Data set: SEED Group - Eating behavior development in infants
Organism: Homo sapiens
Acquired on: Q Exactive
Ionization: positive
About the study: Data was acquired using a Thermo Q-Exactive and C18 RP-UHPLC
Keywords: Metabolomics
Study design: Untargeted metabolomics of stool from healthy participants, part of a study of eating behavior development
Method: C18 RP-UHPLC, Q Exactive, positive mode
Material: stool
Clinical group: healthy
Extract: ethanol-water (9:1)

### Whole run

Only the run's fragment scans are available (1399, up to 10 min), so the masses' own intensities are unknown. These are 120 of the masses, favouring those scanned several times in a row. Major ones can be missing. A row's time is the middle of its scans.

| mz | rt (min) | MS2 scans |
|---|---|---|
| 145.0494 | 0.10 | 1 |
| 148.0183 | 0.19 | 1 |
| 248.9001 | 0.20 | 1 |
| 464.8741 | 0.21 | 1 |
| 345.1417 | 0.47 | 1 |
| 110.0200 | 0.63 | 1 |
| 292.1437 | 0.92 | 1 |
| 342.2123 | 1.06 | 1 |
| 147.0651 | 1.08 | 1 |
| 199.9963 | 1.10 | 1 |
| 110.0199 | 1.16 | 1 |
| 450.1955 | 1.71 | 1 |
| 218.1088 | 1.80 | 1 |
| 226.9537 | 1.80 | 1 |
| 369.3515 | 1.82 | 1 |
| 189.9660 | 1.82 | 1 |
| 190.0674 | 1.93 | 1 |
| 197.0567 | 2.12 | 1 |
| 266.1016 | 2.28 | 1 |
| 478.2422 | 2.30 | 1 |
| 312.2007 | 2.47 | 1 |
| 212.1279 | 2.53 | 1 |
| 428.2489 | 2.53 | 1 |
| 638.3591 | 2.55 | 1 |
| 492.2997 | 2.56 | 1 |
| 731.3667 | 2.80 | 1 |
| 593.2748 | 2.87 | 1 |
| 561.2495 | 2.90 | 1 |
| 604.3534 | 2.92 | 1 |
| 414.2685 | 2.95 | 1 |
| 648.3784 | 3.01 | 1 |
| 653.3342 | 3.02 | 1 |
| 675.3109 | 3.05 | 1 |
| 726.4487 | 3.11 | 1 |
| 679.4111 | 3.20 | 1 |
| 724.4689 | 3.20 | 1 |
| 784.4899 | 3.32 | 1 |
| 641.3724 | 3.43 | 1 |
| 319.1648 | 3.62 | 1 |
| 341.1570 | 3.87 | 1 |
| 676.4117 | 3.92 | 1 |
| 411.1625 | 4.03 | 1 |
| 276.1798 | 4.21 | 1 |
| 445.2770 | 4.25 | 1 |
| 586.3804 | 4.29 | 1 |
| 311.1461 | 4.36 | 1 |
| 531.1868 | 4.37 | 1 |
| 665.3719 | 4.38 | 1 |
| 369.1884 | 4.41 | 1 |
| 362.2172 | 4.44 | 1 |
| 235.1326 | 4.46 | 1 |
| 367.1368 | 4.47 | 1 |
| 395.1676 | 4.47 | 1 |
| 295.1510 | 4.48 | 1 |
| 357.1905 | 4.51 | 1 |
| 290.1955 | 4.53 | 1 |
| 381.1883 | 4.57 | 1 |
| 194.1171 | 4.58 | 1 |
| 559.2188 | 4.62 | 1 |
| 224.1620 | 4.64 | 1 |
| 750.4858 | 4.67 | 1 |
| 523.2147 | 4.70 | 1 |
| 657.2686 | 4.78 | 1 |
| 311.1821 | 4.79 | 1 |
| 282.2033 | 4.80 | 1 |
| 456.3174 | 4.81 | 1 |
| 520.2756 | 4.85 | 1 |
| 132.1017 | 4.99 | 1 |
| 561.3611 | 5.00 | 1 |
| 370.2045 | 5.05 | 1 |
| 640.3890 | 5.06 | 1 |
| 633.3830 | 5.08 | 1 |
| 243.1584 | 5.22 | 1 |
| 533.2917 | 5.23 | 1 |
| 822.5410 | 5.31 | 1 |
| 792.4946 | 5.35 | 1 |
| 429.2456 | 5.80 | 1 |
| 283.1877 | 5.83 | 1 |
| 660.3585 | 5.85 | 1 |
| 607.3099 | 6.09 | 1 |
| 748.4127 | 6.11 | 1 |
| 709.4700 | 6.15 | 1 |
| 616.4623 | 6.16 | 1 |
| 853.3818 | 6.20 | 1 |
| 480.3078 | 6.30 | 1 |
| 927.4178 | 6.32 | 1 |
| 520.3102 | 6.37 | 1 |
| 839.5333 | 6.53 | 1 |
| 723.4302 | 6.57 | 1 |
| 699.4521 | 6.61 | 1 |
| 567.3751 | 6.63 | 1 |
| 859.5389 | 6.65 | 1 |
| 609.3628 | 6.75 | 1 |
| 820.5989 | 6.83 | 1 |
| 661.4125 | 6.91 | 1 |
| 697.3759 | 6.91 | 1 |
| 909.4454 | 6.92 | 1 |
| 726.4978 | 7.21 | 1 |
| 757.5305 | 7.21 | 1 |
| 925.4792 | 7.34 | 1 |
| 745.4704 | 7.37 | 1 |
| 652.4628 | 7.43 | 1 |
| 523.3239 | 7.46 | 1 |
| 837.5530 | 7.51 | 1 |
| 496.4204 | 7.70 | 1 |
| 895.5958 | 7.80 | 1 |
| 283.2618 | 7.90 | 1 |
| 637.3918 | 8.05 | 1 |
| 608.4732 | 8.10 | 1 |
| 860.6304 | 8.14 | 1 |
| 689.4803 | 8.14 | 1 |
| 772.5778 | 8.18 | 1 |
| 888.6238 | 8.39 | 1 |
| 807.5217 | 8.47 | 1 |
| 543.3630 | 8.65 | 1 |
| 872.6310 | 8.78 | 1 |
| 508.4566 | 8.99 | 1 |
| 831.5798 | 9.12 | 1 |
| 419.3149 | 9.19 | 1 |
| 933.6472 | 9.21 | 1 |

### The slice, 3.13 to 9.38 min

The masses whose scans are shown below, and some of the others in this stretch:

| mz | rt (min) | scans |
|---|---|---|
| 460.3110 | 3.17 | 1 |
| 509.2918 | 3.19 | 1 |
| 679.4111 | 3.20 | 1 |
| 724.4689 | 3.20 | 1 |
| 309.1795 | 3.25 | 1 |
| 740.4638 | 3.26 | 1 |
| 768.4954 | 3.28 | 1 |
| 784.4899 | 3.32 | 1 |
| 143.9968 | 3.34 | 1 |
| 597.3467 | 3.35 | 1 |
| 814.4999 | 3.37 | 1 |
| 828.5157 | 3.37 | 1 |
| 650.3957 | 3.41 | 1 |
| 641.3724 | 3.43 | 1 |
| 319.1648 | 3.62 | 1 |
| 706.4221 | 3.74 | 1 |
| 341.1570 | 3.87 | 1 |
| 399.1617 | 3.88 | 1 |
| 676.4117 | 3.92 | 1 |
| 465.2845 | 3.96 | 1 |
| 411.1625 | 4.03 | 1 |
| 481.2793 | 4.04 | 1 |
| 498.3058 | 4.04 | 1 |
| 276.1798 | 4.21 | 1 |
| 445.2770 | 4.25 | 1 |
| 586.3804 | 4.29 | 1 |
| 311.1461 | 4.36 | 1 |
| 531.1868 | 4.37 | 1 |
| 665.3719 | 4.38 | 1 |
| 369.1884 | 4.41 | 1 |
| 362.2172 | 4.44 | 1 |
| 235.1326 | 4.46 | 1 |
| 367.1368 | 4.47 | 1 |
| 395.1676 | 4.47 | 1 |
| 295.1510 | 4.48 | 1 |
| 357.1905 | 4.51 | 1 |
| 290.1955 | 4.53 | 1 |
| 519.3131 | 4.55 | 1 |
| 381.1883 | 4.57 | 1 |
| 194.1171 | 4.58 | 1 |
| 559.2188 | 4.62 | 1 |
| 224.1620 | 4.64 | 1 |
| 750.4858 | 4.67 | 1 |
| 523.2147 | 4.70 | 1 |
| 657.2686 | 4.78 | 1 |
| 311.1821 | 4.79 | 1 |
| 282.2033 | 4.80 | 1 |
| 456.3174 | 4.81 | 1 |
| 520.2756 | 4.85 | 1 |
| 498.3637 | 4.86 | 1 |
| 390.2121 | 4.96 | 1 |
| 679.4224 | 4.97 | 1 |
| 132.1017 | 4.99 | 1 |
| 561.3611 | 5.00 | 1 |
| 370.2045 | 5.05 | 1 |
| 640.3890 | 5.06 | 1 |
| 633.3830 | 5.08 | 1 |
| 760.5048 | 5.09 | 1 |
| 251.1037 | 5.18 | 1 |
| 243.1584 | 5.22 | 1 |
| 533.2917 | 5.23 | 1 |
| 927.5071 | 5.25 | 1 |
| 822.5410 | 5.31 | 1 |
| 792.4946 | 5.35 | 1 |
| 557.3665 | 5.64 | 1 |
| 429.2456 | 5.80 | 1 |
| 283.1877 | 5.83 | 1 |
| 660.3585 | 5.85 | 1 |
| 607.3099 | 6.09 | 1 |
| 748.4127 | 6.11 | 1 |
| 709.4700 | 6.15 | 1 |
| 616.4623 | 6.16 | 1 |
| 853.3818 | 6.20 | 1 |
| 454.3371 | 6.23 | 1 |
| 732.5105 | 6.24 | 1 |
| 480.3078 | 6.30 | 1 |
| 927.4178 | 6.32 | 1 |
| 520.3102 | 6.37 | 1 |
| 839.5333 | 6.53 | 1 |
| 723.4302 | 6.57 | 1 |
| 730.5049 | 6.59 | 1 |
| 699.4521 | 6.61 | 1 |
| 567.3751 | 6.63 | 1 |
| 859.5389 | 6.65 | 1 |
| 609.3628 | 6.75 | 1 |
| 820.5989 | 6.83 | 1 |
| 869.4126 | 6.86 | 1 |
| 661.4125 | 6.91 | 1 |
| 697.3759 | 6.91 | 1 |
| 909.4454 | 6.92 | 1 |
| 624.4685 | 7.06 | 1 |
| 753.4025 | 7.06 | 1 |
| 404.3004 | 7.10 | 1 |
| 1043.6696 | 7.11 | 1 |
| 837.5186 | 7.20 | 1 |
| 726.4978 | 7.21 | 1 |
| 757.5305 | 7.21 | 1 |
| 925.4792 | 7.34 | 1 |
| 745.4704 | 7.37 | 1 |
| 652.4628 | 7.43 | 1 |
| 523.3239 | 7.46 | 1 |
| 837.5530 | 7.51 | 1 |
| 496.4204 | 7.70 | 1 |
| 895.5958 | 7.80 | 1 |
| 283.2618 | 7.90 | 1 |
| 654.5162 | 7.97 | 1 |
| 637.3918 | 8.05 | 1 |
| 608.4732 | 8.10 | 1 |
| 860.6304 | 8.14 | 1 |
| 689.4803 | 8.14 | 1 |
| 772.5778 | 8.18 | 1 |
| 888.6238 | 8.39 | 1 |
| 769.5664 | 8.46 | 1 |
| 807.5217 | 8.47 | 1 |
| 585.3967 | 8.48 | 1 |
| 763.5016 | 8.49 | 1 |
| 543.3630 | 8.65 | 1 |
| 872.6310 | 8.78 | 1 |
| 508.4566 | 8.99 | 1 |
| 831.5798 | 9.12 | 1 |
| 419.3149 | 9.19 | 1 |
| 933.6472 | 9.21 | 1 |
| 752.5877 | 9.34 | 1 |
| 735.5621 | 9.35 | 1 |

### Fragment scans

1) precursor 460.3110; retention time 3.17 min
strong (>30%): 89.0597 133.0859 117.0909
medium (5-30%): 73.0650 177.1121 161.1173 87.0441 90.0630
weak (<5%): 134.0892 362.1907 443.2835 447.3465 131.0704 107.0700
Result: [M+NH4]+ of C20H42O10, probably PEG-10EO, CCOCCOCCOCCOCCOCCOCCOCCOCCOCCO. Likely class: Organooxygen compounds.
Annotated peaks:
  73.0650 C4H9O+ (piece *CCOCC)
  87.0441 C4H7O2+
  89.0597 C4H9O2+
  117.0909 C6H13O2+ (piece *CCOCCOCC)
  161.1173 C8H17O3+ (piece *CCOCCOCCOCC)
Candidates for C20H42O10 [M+NH4]+, with the chance of each:
  PEG-10EO, CCOCCOCCOCCOCCOCCOCCOCCOCCOCCO: 0.74
  none of these: 0.26

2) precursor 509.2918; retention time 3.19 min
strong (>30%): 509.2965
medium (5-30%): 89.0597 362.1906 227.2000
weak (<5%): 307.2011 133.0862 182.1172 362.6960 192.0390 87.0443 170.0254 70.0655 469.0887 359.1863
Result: Fragments with one fitting formula: 89.0597 C4H9O2+, 87.0443 C4H7O2+, 70.0655 C4H8N+. No formula scored well. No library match.

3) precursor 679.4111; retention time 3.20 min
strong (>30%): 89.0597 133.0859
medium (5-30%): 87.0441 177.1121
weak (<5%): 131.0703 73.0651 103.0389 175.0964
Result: [M+H]+ of C30H62O16, probably HO-PEG15-OH, OCCOCCOCCOCCOCCOCCOCCOCCOCCOCCOCCOCCOCCOCCOCCO. Likely class: Organooxygen compounds.
Annotated peaks:
  87.0441 C4H7O2+
  89.0597 C4H9O2+ (piece *CCOCCO)
Candidates for C30H62O16 [M+H]+, with the chance of each:
  HO-PEG15-OH, OCCOCCOCCOCCOCCOCCOCCOCCOCCOCCOCCOCCOCCOCCOCCO: 0.86
  none of these: 0.14

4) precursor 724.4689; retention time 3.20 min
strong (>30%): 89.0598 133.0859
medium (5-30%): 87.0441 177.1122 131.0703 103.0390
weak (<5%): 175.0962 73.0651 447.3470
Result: Best ion formula, uncertain: C32H70NO16+.
Annotated peaks:
  87.0441 C4H7O2+
  89.0598 C4H9O2+
  103.0390 C4H7O3+
  131.0703 C6H11O3+
Candidates for C32H66O16 [M+NH4]+, with the chance of each:
  OCCOCCOCCOCCOCCOCCOCCOCCCCOCCOCCOCCOCCOCCOCCOCCO (in silico): 0.11
  CCOCCOCCOCCOCCOCCOCCOCCOCCOCCOCCOCCOCCOCCOCCOCCO: 0.04
  none of these: 0.85

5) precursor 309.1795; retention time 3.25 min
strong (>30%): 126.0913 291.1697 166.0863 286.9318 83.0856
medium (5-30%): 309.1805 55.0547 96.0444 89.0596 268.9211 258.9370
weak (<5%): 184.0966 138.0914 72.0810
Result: Best ion formula, uncertain: C16H25N2O4+. A better scan would help confirm this.
Annotated peaks:
  55.0547 C4H7+
  72.0810 C4H10N+
  83.0856 C6H11+
  96.0444 C5H6NO+
  126.0913 C7H12NO+
  138.0914 C8H12NO+
  166.0863 C9H12NO2+
  184.0966 C9H14NO3+
  291.1697 C16H23N2O3+ loss of H2O
  309.1805 C16H25N2O4+ precursor

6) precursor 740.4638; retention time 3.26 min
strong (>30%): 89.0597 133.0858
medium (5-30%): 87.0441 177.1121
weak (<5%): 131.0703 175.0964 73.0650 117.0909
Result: [M+NH4]+ of C32H66O17, probably HO-PEG16-OH, OCCOCCOCCOCCOCCOCCOCCOCCOCCOCCOCCOCCOCCOCCOCCOCCO. Likely class: Organooxygen compounds.
Annotated peaks:
  87.0441 C4H7O2+
  89.0597 C4H9O2+ (piece *CCOCCO)
  131.0703 C6H11O3+
Candidates for C32H66O17 [M+NH4]+, with the chance of each:
  HO-PEG16-OH, OCCOCCOCCOCCOCCOCCOCCOCCOCCOCCOCCOCCOCCOCCOCCOCCO: 0.84
  none of these: 0.16

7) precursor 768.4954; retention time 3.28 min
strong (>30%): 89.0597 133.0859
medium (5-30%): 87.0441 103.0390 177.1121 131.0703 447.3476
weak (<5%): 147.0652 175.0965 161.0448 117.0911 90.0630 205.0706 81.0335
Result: Likely formula C34H70O17 ([M+NH4]+, ion C34H74NO17+). A better scan would help confirm this.
Annotated peaks:
  87.0441 C4H7O2+
  89.0597 C4H9O2+
  103.0390 C4H7O3+
  131.0703 C6H11O3+
  147.0652 C6H11O4+

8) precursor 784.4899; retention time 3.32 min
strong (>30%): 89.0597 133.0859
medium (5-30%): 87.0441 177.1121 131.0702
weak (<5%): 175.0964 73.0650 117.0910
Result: [M+NH4]+ of C34H70O18, probably HO-PEG17-OH, OCCOCCOCCOCCOCCOCCOCCOCCOCCOCCOCCOCCOCCOCCOCCOCCOCCO. Likely class: Organooxygen compounds.
Annotated peaks:
  87.0441 C4H7O2+
  89.0597 C4H9O2+ (piece *CCOCCO)
  131.0702 C6H11O3+
Candidates for C34H70O18 [M+NH4]+, with the chance of each:
  HO-PEG17-OH, OCCOCCOCCOCCOCCOCCOCCOCCOCCOCCOCCOCCOCCOCCOCCOCCOCCO: 0.87
  none of these: 0.13

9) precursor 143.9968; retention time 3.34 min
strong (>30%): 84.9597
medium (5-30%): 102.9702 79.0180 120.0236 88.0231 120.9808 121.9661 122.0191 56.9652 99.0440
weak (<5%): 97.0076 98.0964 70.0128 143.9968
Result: Reads as inorganic or metal-containing ion.

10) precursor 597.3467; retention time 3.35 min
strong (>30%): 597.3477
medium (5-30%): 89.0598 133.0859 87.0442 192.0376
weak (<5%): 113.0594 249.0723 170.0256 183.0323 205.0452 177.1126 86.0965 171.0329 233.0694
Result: Fragments with one fitting formula: 113.0594 C6H9O2+, 89.0598 C4H9O2+, 87.0442 C4H7O2+, 86.0965 C5H12N+. No formula scored well. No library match.

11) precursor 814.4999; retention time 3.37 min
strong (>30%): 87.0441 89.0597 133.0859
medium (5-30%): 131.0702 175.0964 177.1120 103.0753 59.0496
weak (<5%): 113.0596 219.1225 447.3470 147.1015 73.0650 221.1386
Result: Likely formula C35H72O19 ([M+NH4]+, ion C35H76NO19+). A better scan would help confirm this.
Annotated peaks:
  59.0496 C3H7O+
  87.0441 C4H7O2+
  89.0597 C4H9O2+
  103.0753 C5H11O2+
  113.0596 C6H9O2+
  131.0702 C6H11O3+
  175.0964 C8H15O4+
  219.1225 C10H19O5+
  447.3470 C28H47O4+
Candidates for C35H72O19 [M+NH4]+, with the chance of each:
  OCCOCCOCCOCCOCCOCCOCCOCCOCCOCCOCCOCCOCCOCCOCCOCCOCC(O)CO (in silico): 0.06
  OCCOCCOCCOCCOCC(COCCOCCOCCO)(COCCOCCOCCOCCO)COCCOCCOCCOCCO: 0.04
  none of these: 0.90

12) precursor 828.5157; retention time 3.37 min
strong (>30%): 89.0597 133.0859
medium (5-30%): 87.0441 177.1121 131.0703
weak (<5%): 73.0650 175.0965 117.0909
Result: [M+NH4]+ of C36H74O19, probably OCCOCCOCCOCCOCCOCCOCCOCCOCCOCCOCCOCCOCCOCCOCCOCCOCCOCCO.
Annotated peaks:
  87.0441 C4H7O2+
  89.0597 C4H9O2+ (piece *CCOCCO)
  131.0703 C6H11O3+
Candidates for C36H74O19 [M+NH4]+, with the chance of each:
  OCCOCCOCCOCCOCCOCCOCCOCCOCCOCCOCCOCCOCCOCCOCCOCCOCCOCCO: 0.70
  none of these: 0.30

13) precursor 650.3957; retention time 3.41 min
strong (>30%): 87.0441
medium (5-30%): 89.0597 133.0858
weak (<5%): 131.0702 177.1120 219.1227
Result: [M+NH4]+ of C28H56O15, probably CC(=O)OCCOCCOCCOCCOCCOCCOCCOCCOCCOCCOCCOCCOCCO. Likely class: Carboxylic acids and derivatives.
Annotated peaks:
  87.0441 C4H7O2+
  89.0597 C4H9O2+
  131.0702 C6H11O3+
Candidates for C28H56O15 [M+NH4]+, with the chance of each:
  CC(=O)OCCOCCOCCOCCOCCOCCOCCOCCOCCOCCOCCOCCOCCO: 0.75
  none of these: 0.25

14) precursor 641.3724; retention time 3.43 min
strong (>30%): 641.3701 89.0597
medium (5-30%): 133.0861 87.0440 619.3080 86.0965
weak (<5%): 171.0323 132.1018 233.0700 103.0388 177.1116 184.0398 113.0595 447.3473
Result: Fragments with one fitting formula: 132.1018 C6H14NO2+, 103.0388 C4H7O3+, 89.0597 C4H9O2+, 87.0440 C4H7O2+, 86.0965 C5H12N+. No formula scored well. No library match.

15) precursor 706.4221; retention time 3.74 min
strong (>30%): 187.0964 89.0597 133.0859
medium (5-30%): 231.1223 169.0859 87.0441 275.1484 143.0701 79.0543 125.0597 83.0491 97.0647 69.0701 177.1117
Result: Likely formula C31H60O16 ([M+NH4]+, ion C31H64NO16+).
Annotated peaks:
  69.0701 C5H9+
  79.0543 C6H7+
  83.0491 C5H7O+
  87.0441 C4H7O2+
  89.0597 C4H9O2+
  97.0647 C6H9O+
  125.0597 C7H9O2+
  143.0701 C7H11O3+
  169.0859 C9H13O3+
  187.0964 C9H15O4+
  231.1223 C11H19O5+
  275.1484 C13H23O6+
Candidates for C31H60O16 [M+NH4]+, with the chance of each:
  O=C(O)CCCCCC(=O)OCCOCCOCCOCCOCCOCCOCCOCCOCCOCCOCCOCCO (in silico): 0.12
  O=C(CCCCCC(=O)OCCOCCOCCOCCOCCOCCO)OCCOCCOCCOCCOCCOCCO (in silico): 0.04
  none of these: 0.84

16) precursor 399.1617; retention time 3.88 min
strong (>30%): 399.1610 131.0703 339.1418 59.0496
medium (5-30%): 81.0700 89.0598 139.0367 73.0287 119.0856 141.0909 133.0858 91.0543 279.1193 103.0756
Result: Likely formula C17H28O9 ([M+Na]+, ion C17H28NaO9+).
Annotated peaks:
  59.0496 C3H7O+
  73.0287 C3H5O2+
  81.0700 C6H9+
  89.0598 C4H9O2+
  91.0543 C7H7+
  103.0756 C5H11O2+
  119.0856 C9H11+
  131.0703 C6H11O3+
  139.0367 C5H8NaO3+
  141.0909 C8H13O2+
  279.1193 C13H20NaO5+
  339.1418 C15H24NaO7+ loss of C2H4O2
  399.1610 C17H28NaO9+ precursor

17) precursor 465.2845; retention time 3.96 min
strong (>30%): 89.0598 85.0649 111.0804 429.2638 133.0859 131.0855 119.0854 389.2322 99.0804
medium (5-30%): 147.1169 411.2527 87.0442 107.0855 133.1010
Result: Ion formula C26H41O7+; adduct and structure open.
Annotated peaks:
  85.0649 C5H9O+
  87.0442 C4H7O2+
  99.0804 C6H11O+
  107.0855 C8H11+
  111.0804 C7H11O+
  119.0854 C9H11+
  131.0855 C10H11+
  147.1169 C11H15+
  389.2322 C23H33O5+ loss of C3H8O2
  411.2527 C26H35O4+ loss of 3 H2O
  429.2638 C26H37O5+ loss of 2 H2O

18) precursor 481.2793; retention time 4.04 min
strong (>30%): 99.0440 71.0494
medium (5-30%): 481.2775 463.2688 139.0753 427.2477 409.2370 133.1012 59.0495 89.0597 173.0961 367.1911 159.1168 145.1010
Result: Best ion formula, uncertain: C26H41O8+.
Annotated peaks:
  59.0495 C3H7O+
  71.0494 C4H7O+
  89.0597 C4H9O2+
  99.0440 C5H7O2+
  139.0753 C8H11O2+
  145.1010 C11H13+
  159.1168 C12H15+
  173.0961 C12H13O+
  367.1911 C23H27O4+
  409.2370 C26H33O4+
  427.2477 C26H35O5+ loss of 3 H2O
  463.2688 C26H39O7+ loss of H2O
  481.2775 C26H41O8+ precursor

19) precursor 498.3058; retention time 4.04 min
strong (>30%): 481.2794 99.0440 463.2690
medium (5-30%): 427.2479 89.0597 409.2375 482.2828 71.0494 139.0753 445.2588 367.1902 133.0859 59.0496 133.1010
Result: Likely formula C26H40O8 ([M+NH4]+, ion C26H44NO8+).
Annotated peaks:
  59.0496 C3H7O+
  71.0494 C4H7O+
  89.0597 C4H9O2+
  99.0440 C5H7O2+
  139.0753 C8H11O2+
  367.1902 C23H27O4+
  409.2375 C26H33O4+
  427.2479 C26H35O5+
  445.2588 C26H37O6+ loss of 2 H2O + NH3
  463.2690 C26H39O7+ loss of H2O + NH3
  481.2794 C26H41O8+ loss of NH3

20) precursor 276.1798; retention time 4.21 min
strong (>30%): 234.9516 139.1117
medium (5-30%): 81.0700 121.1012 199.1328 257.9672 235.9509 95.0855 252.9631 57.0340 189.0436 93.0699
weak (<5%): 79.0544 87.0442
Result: Likely formula C13H22O5 ([M+NH4]+, ion C13H26NO5+). Much of the strong signal is not assigned to this ion.

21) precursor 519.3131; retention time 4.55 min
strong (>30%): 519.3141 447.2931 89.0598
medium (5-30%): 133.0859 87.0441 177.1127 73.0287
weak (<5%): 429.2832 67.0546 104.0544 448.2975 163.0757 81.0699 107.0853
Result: Likely formula C24H48O10 ([M+Na]+, ion C24H48NaO10+).
Annotated peaks:
  67.0546 C5H7+
  73.0287 C3H5O2+
  81.0699 C6H9+
  87.0441 C4H7O2+
  89.0598 C4H9O2+
  107.0853 C8H11+
  163.0757 C10H11O2+
  447.2931 C21H44NaO8+ loss of C3H4O2
  519.3141 C24H48NaO10+ precursor
Candidates for C24H48O10 [M+Na]+, with the chance of each:
  CCCCCCCOCCOCCOCCOCCOCCOCCOCCOCCC(=O)O: 0.28
  CCCCCCCCCCCC(=O)OCC(O)COCC(O)COCC(O)COCC(O)CO: 0.05
  CCCCCCC(OCC(O)CO)C(O)C(O)C(CCCCCCCC(=O)O)OCC(O)CO: 0.04
  none of these: 0.63

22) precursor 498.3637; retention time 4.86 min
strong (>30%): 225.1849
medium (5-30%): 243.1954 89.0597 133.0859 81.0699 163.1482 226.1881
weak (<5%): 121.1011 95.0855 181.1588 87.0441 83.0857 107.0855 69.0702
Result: Likely formula C24H48O9 ([M+NH4]+, ion C24H52NO9+). Likely class: Fatty Acyls.
Annotated peaks:
  81.0699 C6H9+
  87.0441 C4H7O2+
  89.0597 C4H9O2+
  95.0855 C7H11+
  121.1011 C9H13+
  163.1482 C12H19+
  181.1588 C12H21O+
  225.1849 C14H25O2+
  243.1954 C14H27O3+

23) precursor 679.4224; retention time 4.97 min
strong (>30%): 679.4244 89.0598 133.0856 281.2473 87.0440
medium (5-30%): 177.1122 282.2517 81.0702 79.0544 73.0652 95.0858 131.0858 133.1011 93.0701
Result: Likely formula C32H64O13 ([M+Na]+, ion C32H64NaO13+). This ion alone may not settle the call.
Annotated peaks:
  73.0652 C4H9O+
  79.0544 C6H7+
  81.0702 C6H9+
  87.0440 C4H7O2+
  89.0598 C4H9O2+
  93.0701 C7H9+
  95.0858 C7H11+
  131.0858 C10H11+
  281.2473 C18H33O2+
  679.4244 C32H64NaO13+ precursor

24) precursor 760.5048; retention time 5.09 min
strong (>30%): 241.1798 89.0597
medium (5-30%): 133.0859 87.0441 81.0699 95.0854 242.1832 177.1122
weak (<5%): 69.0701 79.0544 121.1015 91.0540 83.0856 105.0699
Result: Likely formula C36H70O15 ([M+NH4]+, ion C36H74NO15+).
Annotated peaks:
  81.0699 C6H9+
  87.0441 C4H7O2+
  89.0597 C4H9O2+
  95.0854 C7H11+
  241.1798 C14H25O3+

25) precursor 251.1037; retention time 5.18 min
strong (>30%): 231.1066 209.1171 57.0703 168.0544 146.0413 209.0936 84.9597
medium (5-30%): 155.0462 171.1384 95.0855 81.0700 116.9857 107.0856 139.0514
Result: Precursor loses C2H2O to 209.0936, HPO3 to 171.1384. Fragments with one fitting formula: 171.1384 C10H19O2+, 107.0856 C8H11+, 95.0855 C7H11+, 81.0700 C6H9+, 57.0703 C4H9+. No formula scored well. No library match.

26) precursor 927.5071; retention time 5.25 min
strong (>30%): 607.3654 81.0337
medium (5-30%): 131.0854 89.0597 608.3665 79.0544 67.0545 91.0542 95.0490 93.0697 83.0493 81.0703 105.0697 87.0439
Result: Fragments with one fitting formula: 131.0854 C10H11+, 105.0697 C8H9+, 95.0490 C6H7O+, 93.0697 C7H9+, 91.0542 C7H7+, 89.0597 C4H9O2+, 87.0439 C4H7O2+, 83.0493 C5H7O+, 81.0703 C6H9+, 81.0337 C5H5O+, 79.0544 C6H7+, 67.0545 C5H7+. No formula scored well. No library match.

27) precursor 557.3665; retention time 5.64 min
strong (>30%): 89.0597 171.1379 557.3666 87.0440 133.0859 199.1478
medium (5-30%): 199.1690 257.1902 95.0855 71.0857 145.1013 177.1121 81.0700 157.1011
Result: Fragments with one fitting formula: 171.1379 C10H19O2+, 157.1011 C12H13+, 145.1013 C11H13+, 95.0855 C7H11+, 89.0597 C4H9O2+, 87.0440 C4H7O2+, 81.0700 C6H9+, 71.0857 C5H11+. Ranked ion formulas (unconfirmed): C30H53O9+ 0.34. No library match.

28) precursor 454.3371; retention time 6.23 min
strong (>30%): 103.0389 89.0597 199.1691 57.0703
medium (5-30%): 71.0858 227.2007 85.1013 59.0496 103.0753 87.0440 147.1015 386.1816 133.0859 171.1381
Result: Likely formula C22H44O8 ([M+NH4]+, ion C22H48NO8+). Likely class: Carboxylic acids and derivatives.
Annotated peaks:
  57.0703 C4H9+
  59.0496 C3H7O+
  71.0858 C5H11+
  85.1013 C6H13+
  87.0440 C4H7O2+
  89.0597 C4H9O2+
  103.0389 C4H7O3+
  103.0753 C5H11O2+
  147.1015 C7H15O3+
  171.1381 C10H19O2+
  199.1691 C12H23O2+
  227.2007 C14H27O2+
Candidates for C22H44O8 [M+NH4]+, with the chance of each:
  CCCCCCCCCCOCCOCCOCCOCCOCCOCC(=O)O: 0.24
  none of these: 0.76

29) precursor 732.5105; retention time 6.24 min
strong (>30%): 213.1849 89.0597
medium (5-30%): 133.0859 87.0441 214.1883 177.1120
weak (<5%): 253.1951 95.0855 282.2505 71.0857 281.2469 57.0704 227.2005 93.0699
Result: Likely formula C35H70O14 ([M+NH4]+, ion C35H74NO14+). Likely class: Fatty Acyls.
Annotated peaks:
  87.0441 C4H7O2+
  89.0597 C4H9O2+
  95.0855 C7H11+
  213.1849 C13H25O2+
  253.1951 C19H25+
Candidates for C35H70O14 [M+NH4]+, with the chance of each:
  CCCCCCCCCCC(=O)OCCOCCOCCOCCOCCOCCOCCOCCOCCOCCOCCOCCO (in silico): 0.19
  none of these: 0.81

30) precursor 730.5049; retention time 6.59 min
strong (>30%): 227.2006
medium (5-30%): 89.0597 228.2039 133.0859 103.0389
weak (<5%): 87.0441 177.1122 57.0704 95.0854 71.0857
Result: Fragments with one fitting formula: 103.0389 C4H7O3+, 89.0597 C4H9O2+. Ranked ion formulas (unconfirmed): C46H68NO6+ 0.11. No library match.

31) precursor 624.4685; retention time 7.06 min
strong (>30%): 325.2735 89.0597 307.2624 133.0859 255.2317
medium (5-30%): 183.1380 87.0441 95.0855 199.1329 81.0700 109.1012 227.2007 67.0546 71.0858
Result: Likely formula C32H62O10 ([M+NH4]+, ion C32H66NO10+).
Annotated peaks:
  67.0546 C5H7+
  71.0858 C5H11+
  81.0700 C6H9+
  87.0441 C4H7O2+
  89.0597 C4H9O2+
  95.0855 C7H11+
  109.1012 C8H13+
  183.1380 C11H19O2+
  199.1329 C11H19O3+
  227.2007 C14H27O2+
  255.2317 C16H31O2+
  307.2624 C20H35O2+
  325.2735 C20H37O3+
Candidates for C32H62O10 [M+NH4]+, with the chance of each:
  CCCCCCC(O)CC=CCCCCCCCC(=O)OCCOCCOCCOCCOCCOCCOCCO (in silico): 0.10
  none of these: 0.90

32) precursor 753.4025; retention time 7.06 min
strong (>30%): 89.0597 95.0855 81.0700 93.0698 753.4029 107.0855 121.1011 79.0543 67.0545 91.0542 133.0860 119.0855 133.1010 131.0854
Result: Formula only (level 4): C39H60O14, [M+H]+.
Annotated peaks:
  67.0545 C5H7+
  79.0543 C6H7+
  81.0700 C6H9+
  89.0597 C4H9O2+
  91.0542 C7H7+
  93.0698 C7H9+
  95.0855 C7H11+
  107.0855 C8H11+
  119.0855 C9H11+
  121.1011 C9H13+
  131.0854 C10H11+
  753.4029 C39H61O14+ precursor

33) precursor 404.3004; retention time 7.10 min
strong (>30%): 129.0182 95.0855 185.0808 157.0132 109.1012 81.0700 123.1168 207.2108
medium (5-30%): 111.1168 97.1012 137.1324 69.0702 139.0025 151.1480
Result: Likely formula C21H38O6 ([M+NH4]+, ion C21H42NO6+).
Annotated peaks:
  69.0702 C5H9+
  81.0700 C6H9+
  95.0855 C7H11+
  97.1012 C7H13+
  109.1012 C8H13+
  111.1168 C8H15+
  123.1168 C9H15+
  129.0182 C5H5O4+
  137.1324 C10H17+
  151.1480 C11H19+
  157.0132 C6H5O5+
  185.0808 C9H13O4+
  207.2108 C15H27+

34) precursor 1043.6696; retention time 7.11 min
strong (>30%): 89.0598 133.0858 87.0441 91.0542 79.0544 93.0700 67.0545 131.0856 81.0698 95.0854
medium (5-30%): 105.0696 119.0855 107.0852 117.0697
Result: Fragments with one fitting formula: 131.0856 C10H11+, 119.0855 C9H11+, 117.0697 C9H9+, 107.0852 C8H11+, 105.0696 C8H9+, 95.0854 C7H11+, 93.0700 C7H9+, 91.0542 C7H7+, 89.0598 C4H9O2+, 87.0441 C4H7O2+, 81.0698 C6H9+, 79.0544 C6H7+, 67.0545 C5H7+. No formula scored well. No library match.

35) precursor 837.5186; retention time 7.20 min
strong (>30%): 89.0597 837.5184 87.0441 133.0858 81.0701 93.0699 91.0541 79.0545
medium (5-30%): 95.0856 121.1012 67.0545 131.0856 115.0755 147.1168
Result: Likely formula C40H78O16 ([M+Na]+, ion C40H78NaO16+). This ion alone may not settle the call.
Annotated peaks:
  67.0545 C5H7+
  79.0545 C6H7+
  81.0701 C6H9+
  87.0441 C4H7O2+
  89.0597 C4H9O2+
  91.0541 C7H7+
  93.0699 C7H9+
  95.0856 C7H11+
  115.0755 C6H11O2+
  121.1012 C9H13+
  131.0856 C10H11+
  147.1168 C11H15+
  837.5184 C40H78NaO16+ precursor

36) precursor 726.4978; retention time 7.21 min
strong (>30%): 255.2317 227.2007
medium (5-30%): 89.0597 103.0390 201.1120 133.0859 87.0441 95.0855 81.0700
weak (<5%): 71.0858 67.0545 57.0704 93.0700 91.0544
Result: Likely formula C36H68O13 ([M+NH4]+, ion C36H72NO13+).
Annotated peaks:
  57.0704 C4H9+
  67.0545 C5H7+
  71.0858 C5H11+
  81.0700 C6H9+
  87.0441 C4H7O2+
  89.0597 C4H9O2+
  95.0855 C7H11+
  103.0390 C4H7O3+
  201.1120 C10H17O4+
  227.2007 C14H27O2+
  255.2317 C16H31O2+

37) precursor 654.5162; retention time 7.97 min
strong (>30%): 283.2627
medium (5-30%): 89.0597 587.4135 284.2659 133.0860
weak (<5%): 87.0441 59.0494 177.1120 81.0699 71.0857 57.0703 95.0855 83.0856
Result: Likely formula C34H68O10 ([M+NH4]+, ion C34H72NO10+).
Annotated peaks:
  59.0494 C3H7O+
  87.0441 C4H7O2+
  283.2627 C18H35O2+

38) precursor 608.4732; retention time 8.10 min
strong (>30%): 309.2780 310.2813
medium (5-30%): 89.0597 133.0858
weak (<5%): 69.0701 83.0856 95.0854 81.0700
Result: Likely formula C32H62O9 ([M+NH4]+, ion C32H66NO9+). Likely class: Fatty Acyls.
Annotated peaks:
  309.2780 C20H37O2+
Candidates for C32H62O9 [M+NH4]+, with the chance of each:
  CCCCCCCCC=CCCCCCCCC(=O)OCCOCCOCCOCCOCCOCCOCCO (in silico): 0.17
  none of these: 0.83

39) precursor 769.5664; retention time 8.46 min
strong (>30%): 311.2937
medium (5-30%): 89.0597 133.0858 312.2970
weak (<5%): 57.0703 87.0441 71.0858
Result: Tentatively CCCCCCCCCCCCCCCCCC(=O)OCCOCCOCCOCCOCCOCCOCCOCCOCCOCCOCCO or a related isomer (C40H80O13, [M+H]+).
Annotated peaks:
  89.0597 C4H9O2+
  311.2937 C20H39O2+

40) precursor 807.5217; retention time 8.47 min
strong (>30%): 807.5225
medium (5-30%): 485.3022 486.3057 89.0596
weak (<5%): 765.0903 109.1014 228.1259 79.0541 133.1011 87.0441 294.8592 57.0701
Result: Appears at about the same time as scan 39, and the two masses fit one molecule, C40H80O13, as [M+H]+ there and [M+K]+ here. Without that clue: Fragments with one fitting formula: 109.1014 C8H13+, 89.0596 C4H9O2+, 87.0441 C4H7O2+, 79.0541 C6H7+, 57.0701 C4H9+. No formula scored well. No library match.

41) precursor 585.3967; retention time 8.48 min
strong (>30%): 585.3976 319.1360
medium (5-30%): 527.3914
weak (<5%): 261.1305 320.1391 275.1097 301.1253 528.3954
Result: Likely CCCCCCCCCCCCCCCCCC(=O)OCCOCCOCCOCCOCCOCC(=O)O or a close isomer (C30H58O9, [M+Na]+). Likely class: Carboxylic acids and derivatives.
Annotated peaks:
  261.1305 C10H22NaO6+
  319.1360 C12H24NaO8+
  527.3914 C28H56NaO7+ loss of C2H2O2
  585.3976 C30H58NaO9+ precursor

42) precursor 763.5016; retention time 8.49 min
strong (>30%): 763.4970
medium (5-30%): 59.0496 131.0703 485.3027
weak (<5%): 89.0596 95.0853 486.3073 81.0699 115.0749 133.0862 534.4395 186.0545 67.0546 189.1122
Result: Fragments with one fitting formula: 131.0703 C6H11O3+, 95.0853 C7H11+, 89.0596 C4H9O2+, 81.0699 C6H9+, 67.0546 C5H7+, 59.0496 C3H7O+. No formula scored well. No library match.

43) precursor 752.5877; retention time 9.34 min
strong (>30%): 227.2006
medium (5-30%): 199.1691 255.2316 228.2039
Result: Tentatively CCCCCCCCCCCC(=O)OCCOCCOCCOCCOCCOCCOCCOCCOC(=O)CCCCCCCCCCC or a related isomer (C40H78O11, [M+NH4]+).
Annotated peaks:
  199.1691 C12H23O2+
  227.2006 C14H27O2+
  255.2316 C16H31O2+

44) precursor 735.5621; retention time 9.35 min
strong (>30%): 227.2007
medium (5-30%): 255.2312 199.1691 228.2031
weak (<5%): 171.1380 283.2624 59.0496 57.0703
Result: Comes out with scan 43, and together they fit one molecule, C40H78O11, as [M+NH4]+ there and [M+H]+ here. So this ion is probably C40H79O11+.
Annotated peaks:
  171.1380 C10H19O2+
  199.1691 C12H23O2+
  227.2007 C14H27O2+
  255.2312 C16H31O2+

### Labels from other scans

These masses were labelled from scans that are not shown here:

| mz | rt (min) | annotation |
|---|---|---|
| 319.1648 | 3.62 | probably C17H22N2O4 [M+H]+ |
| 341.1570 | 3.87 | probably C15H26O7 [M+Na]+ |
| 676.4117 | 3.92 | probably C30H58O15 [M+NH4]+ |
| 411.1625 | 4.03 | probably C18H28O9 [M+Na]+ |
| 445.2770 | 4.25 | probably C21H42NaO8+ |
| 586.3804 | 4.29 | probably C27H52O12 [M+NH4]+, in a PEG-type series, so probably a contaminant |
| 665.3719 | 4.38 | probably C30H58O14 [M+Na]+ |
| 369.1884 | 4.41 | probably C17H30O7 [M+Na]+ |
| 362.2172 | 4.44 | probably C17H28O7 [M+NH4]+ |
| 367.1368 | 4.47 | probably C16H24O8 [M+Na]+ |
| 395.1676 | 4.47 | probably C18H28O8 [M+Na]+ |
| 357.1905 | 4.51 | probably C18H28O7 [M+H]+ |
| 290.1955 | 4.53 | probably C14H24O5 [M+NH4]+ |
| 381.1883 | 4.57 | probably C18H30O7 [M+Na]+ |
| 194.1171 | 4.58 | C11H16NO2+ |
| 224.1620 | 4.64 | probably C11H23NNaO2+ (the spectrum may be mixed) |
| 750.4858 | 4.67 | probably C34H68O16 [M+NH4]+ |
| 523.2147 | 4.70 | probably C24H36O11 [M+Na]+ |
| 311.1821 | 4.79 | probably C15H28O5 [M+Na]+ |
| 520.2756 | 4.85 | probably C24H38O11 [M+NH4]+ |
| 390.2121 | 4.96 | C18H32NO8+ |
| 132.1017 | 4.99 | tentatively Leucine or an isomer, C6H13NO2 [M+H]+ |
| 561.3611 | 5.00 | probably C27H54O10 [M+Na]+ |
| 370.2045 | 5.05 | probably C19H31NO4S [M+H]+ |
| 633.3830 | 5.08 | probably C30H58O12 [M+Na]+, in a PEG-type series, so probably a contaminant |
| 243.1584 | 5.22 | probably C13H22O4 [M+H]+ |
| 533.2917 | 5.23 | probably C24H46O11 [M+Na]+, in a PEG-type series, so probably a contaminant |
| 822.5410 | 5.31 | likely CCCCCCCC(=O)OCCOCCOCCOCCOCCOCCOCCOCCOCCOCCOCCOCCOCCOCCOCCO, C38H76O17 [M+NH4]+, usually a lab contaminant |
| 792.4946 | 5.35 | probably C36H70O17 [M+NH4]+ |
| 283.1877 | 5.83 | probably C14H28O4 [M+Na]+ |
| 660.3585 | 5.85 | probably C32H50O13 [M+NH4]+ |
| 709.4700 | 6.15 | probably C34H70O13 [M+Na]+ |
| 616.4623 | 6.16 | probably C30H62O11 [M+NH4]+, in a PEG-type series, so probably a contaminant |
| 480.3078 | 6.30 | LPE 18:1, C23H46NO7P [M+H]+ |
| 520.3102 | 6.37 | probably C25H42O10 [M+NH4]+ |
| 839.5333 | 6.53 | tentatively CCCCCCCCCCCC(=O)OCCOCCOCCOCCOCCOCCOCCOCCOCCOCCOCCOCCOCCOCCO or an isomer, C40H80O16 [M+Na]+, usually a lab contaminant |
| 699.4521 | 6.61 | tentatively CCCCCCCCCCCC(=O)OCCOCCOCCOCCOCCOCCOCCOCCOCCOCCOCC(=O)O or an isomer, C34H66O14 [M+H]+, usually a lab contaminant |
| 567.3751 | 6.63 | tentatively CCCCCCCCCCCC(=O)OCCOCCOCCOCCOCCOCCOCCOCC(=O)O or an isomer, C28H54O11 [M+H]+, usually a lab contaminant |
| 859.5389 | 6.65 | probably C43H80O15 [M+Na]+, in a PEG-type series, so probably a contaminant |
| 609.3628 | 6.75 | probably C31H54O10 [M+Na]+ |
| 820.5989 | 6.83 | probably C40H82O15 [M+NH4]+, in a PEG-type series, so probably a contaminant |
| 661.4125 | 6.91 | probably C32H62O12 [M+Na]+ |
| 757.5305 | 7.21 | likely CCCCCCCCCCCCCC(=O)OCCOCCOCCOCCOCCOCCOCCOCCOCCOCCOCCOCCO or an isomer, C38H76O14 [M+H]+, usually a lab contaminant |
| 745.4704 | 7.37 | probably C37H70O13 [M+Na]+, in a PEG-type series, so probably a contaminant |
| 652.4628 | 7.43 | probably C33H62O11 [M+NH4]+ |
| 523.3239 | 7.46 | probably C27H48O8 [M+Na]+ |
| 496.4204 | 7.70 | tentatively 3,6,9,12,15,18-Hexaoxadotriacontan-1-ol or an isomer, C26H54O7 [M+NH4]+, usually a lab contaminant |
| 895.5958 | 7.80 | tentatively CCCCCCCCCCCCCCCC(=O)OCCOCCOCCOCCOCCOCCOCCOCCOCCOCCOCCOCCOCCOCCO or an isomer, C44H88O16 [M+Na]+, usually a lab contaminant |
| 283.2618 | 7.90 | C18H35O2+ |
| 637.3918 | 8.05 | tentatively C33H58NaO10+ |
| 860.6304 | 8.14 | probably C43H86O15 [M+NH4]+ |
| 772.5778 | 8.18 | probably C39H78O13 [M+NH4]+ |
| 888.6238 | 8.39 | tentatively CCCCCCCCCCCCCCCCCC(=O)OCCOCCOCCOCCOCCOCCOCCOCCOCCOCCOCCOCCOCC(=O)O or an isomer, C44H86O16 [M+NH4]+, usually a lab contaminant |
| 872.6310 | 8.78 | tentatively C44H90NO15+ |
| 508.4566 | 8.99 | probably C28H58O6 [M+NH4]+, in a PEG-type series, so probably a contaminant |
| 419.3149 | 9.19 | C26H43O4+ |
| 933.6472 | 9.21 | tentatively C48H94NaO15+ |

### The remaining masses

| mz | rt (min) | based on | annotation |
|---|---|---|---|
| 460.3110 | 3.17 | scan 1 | likely PEG-10EO, C20H42O10 [M+NH4]+, usually a lab contaminant |
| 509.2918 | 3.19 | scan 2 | unknown |
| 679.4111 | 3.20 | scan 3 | likely HO-PEG15-OH, C30H62O16 [M+H]+, usually a lab contaminant |
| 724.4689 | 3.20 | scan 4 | tentatively C32H70NO16+, in a PEG-type series, so probably a contaminant |
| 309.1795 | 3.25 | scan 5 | tentatively C16H25N2O4+ |
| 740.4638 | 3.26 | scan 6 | likely HO-PEG16-OH, C32H66O17 [M+NH4]+, usually a lab contaminant |
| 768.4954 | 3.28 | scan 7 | probably C34H70O17 [M+NH4]+, in a PEG-type series, so probably a contaminant |
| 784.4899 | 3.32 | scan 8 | likely HO-PEG17-OH, C34H70O18 [M+NH4]+, usually a lab contaminant |
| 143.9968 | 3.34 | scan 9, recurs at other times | probably an inorganic or metal-containing ion (perhaps background, or a peak's tail) |
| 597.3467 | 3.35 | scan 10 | unknown |
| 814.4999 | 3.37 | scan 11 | probably C35H72O19 [M+NH4]+ |
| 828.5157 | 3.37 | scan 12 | likely OCCOCCOCCOCCOCCOCCOCCOCCOCCOCCOCCOCCOCCOCCOCCOCCOCCOCCO, C36H74O19 [M+NH4]+, usually a lab contaminant |
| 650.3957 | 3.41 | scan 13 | likely CC(=O)OCCOCCOCCOCCOCCOCCOCCOCCOCCOCCOCCOCCOCCO, C28H56O15 [M+NH4]+, usually a lab contaminant |
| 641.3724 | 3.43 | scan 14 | unknown |
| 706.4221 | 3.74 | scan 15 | probably C31H60O16 [M+NH4]+ |
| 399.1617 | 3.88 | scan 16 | probably C17H28O9 [M+Na]+ |
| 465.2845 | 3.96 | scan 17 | C26H41O7+ |
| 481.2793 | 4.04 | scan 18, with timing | probably [M+H]+ of the molecule that gives 498.3058 (C26H40O8) |
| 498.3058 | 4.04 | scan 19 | probably C26H40O8 [M+NH4]+ |
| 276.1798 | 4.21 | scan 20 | probably C13H22O5 [M+NH4]+ (the spectrum may be mixed) |
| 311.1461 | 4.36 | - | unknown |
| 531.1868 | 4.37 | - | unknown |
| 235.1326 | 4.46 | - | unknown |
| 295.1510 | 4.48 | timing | probably [M+Na]+ of the molecule that gives 290.1955 (C14H24O5) |
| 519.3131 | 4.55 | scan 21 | probably C24H48O10 [M+Na]+ |
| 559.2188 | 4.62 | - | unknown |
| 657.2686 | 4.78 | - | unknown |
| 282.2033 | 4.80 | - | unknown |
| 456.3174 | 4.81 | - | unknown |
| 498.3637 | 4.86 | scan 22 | probably C24H48O9 [M+NH4]+ |
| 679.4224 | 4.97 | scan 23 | probably C32H64O13 [M+Na]+ |
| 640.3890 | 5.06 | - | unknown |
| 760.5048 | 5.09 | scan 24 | probably C36H70O15 [M+NH4]+ |
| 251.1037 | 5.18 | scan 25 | unknown |
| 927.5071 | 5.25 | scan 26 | unknown |
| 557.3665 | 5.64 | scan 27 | unknown |
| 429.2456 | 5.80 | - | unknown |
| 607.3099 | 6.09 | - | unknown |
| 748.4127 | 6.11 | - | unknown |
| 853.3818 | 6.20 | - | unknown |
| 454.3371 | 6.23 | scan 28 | probably C22H44O8 [M+NH4]+ |
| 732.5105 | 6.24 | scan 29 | probably C35H70O14 [M+NH4]+ |
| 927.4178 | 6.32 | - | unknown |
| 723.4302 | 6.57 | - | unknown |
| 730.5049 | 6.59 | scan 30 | unknown |
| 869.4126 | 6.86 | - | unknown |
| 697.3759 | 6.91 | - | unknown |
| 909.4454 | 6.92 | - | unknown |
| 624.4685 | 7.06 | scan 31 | probably C32H62O10 [M+NH4]+ |
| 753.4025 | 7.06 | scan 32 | probably C39H60O14 [M+H]+ |
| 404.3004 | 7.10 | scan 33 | probably C21H38O6 [M+NH4]+ |
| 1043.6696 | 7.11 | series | likely an ethoxylated polymer, one of a series 44.026 Da apart in neutral mass |
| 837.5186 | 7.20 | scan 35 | probably C40H78O16 [M+Na]+ |
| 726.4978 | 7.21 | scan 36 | probably C36H68O13 [M+NH4]+ |
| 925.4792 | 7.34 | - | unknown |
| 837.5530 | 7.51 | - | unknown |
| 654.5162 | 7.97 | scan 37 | probably C34H68O10 [M+NH4]+ |
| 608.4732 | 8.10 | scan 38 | probably C32H62O9 [M+NH4]+ |
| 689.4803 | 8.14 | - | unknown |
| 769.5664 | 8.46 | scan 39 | tentatively CCCCCCCCCCCCCCCCCC(=O)OCCOCCOCCOCCOCCOCCOCCOCCOCCOCCOCCO or an isomer, C40H80O13 [M+H]+, usually a lab contaminant |
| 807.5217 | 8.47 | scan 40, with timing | probably [M+K]+ of the molecule that gives 769.5664 (C40H80O13), usually a lab contaminant |
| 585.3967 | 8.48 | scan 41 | likely CCCCCCCCCCCCCCCCCC(=O)OCCOCCOCCOCCOCCOCC(=O)O or an isomer, C30H58O9 [M+Na]+, usually a lab contaminant |
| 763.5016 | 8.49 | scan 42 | unknown |
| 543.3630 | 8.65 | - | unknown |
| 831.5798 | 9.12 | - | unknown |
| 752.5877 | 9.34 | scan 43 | tentatively CCCCCCCCCCCC(=O)OCCOCCOCCOCCOCCOCCOCCOCCOC(=O)CCCCCCCCCCC or an isomer, C40H78O11 [M+NH4]+, usually a lab contaminant |
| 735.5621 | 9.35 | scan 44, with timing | probably [M+H]+ of the molecule that gives 752.5877 (C40H78O11), usually a lab contaminant |

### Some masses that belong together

- At 4.04 min, 2 masses probably come from one molecule, C26H40O8: 498.3058 [M+NH4]+ and 481.2793 [M+H]+.
- At 4.53 min, 2 masses probably come from one molecule, C14H24O5: 290.1955 [M+NH4]+ and 295.1510 [M+Na]+.
- At 8.46 min, 2 masses probably come from one molecule, tentatively CCCCCCCCCCCCCCCCCC(=O)OCCOCCOCCOCCOCCOCCOCCOCCOCCOCCOCCO or an isomer (C40H80O13), usually a lab contaminant: 769.5664 [M+H]+ and 807.5217 [M+K]+.
- At 9.34 min, 2 masses probably come from one molecule, tentatively CCCCCCCCCCCC(=O)OCCOCCOCCOCCOCCOCCOCCOCCOC(=O)CCCCCCCCCCC or an isomer (C40H78O11), usually a lab contaminant: 752.5877 [M+NH4]+ and 735.5621 [M+H]+.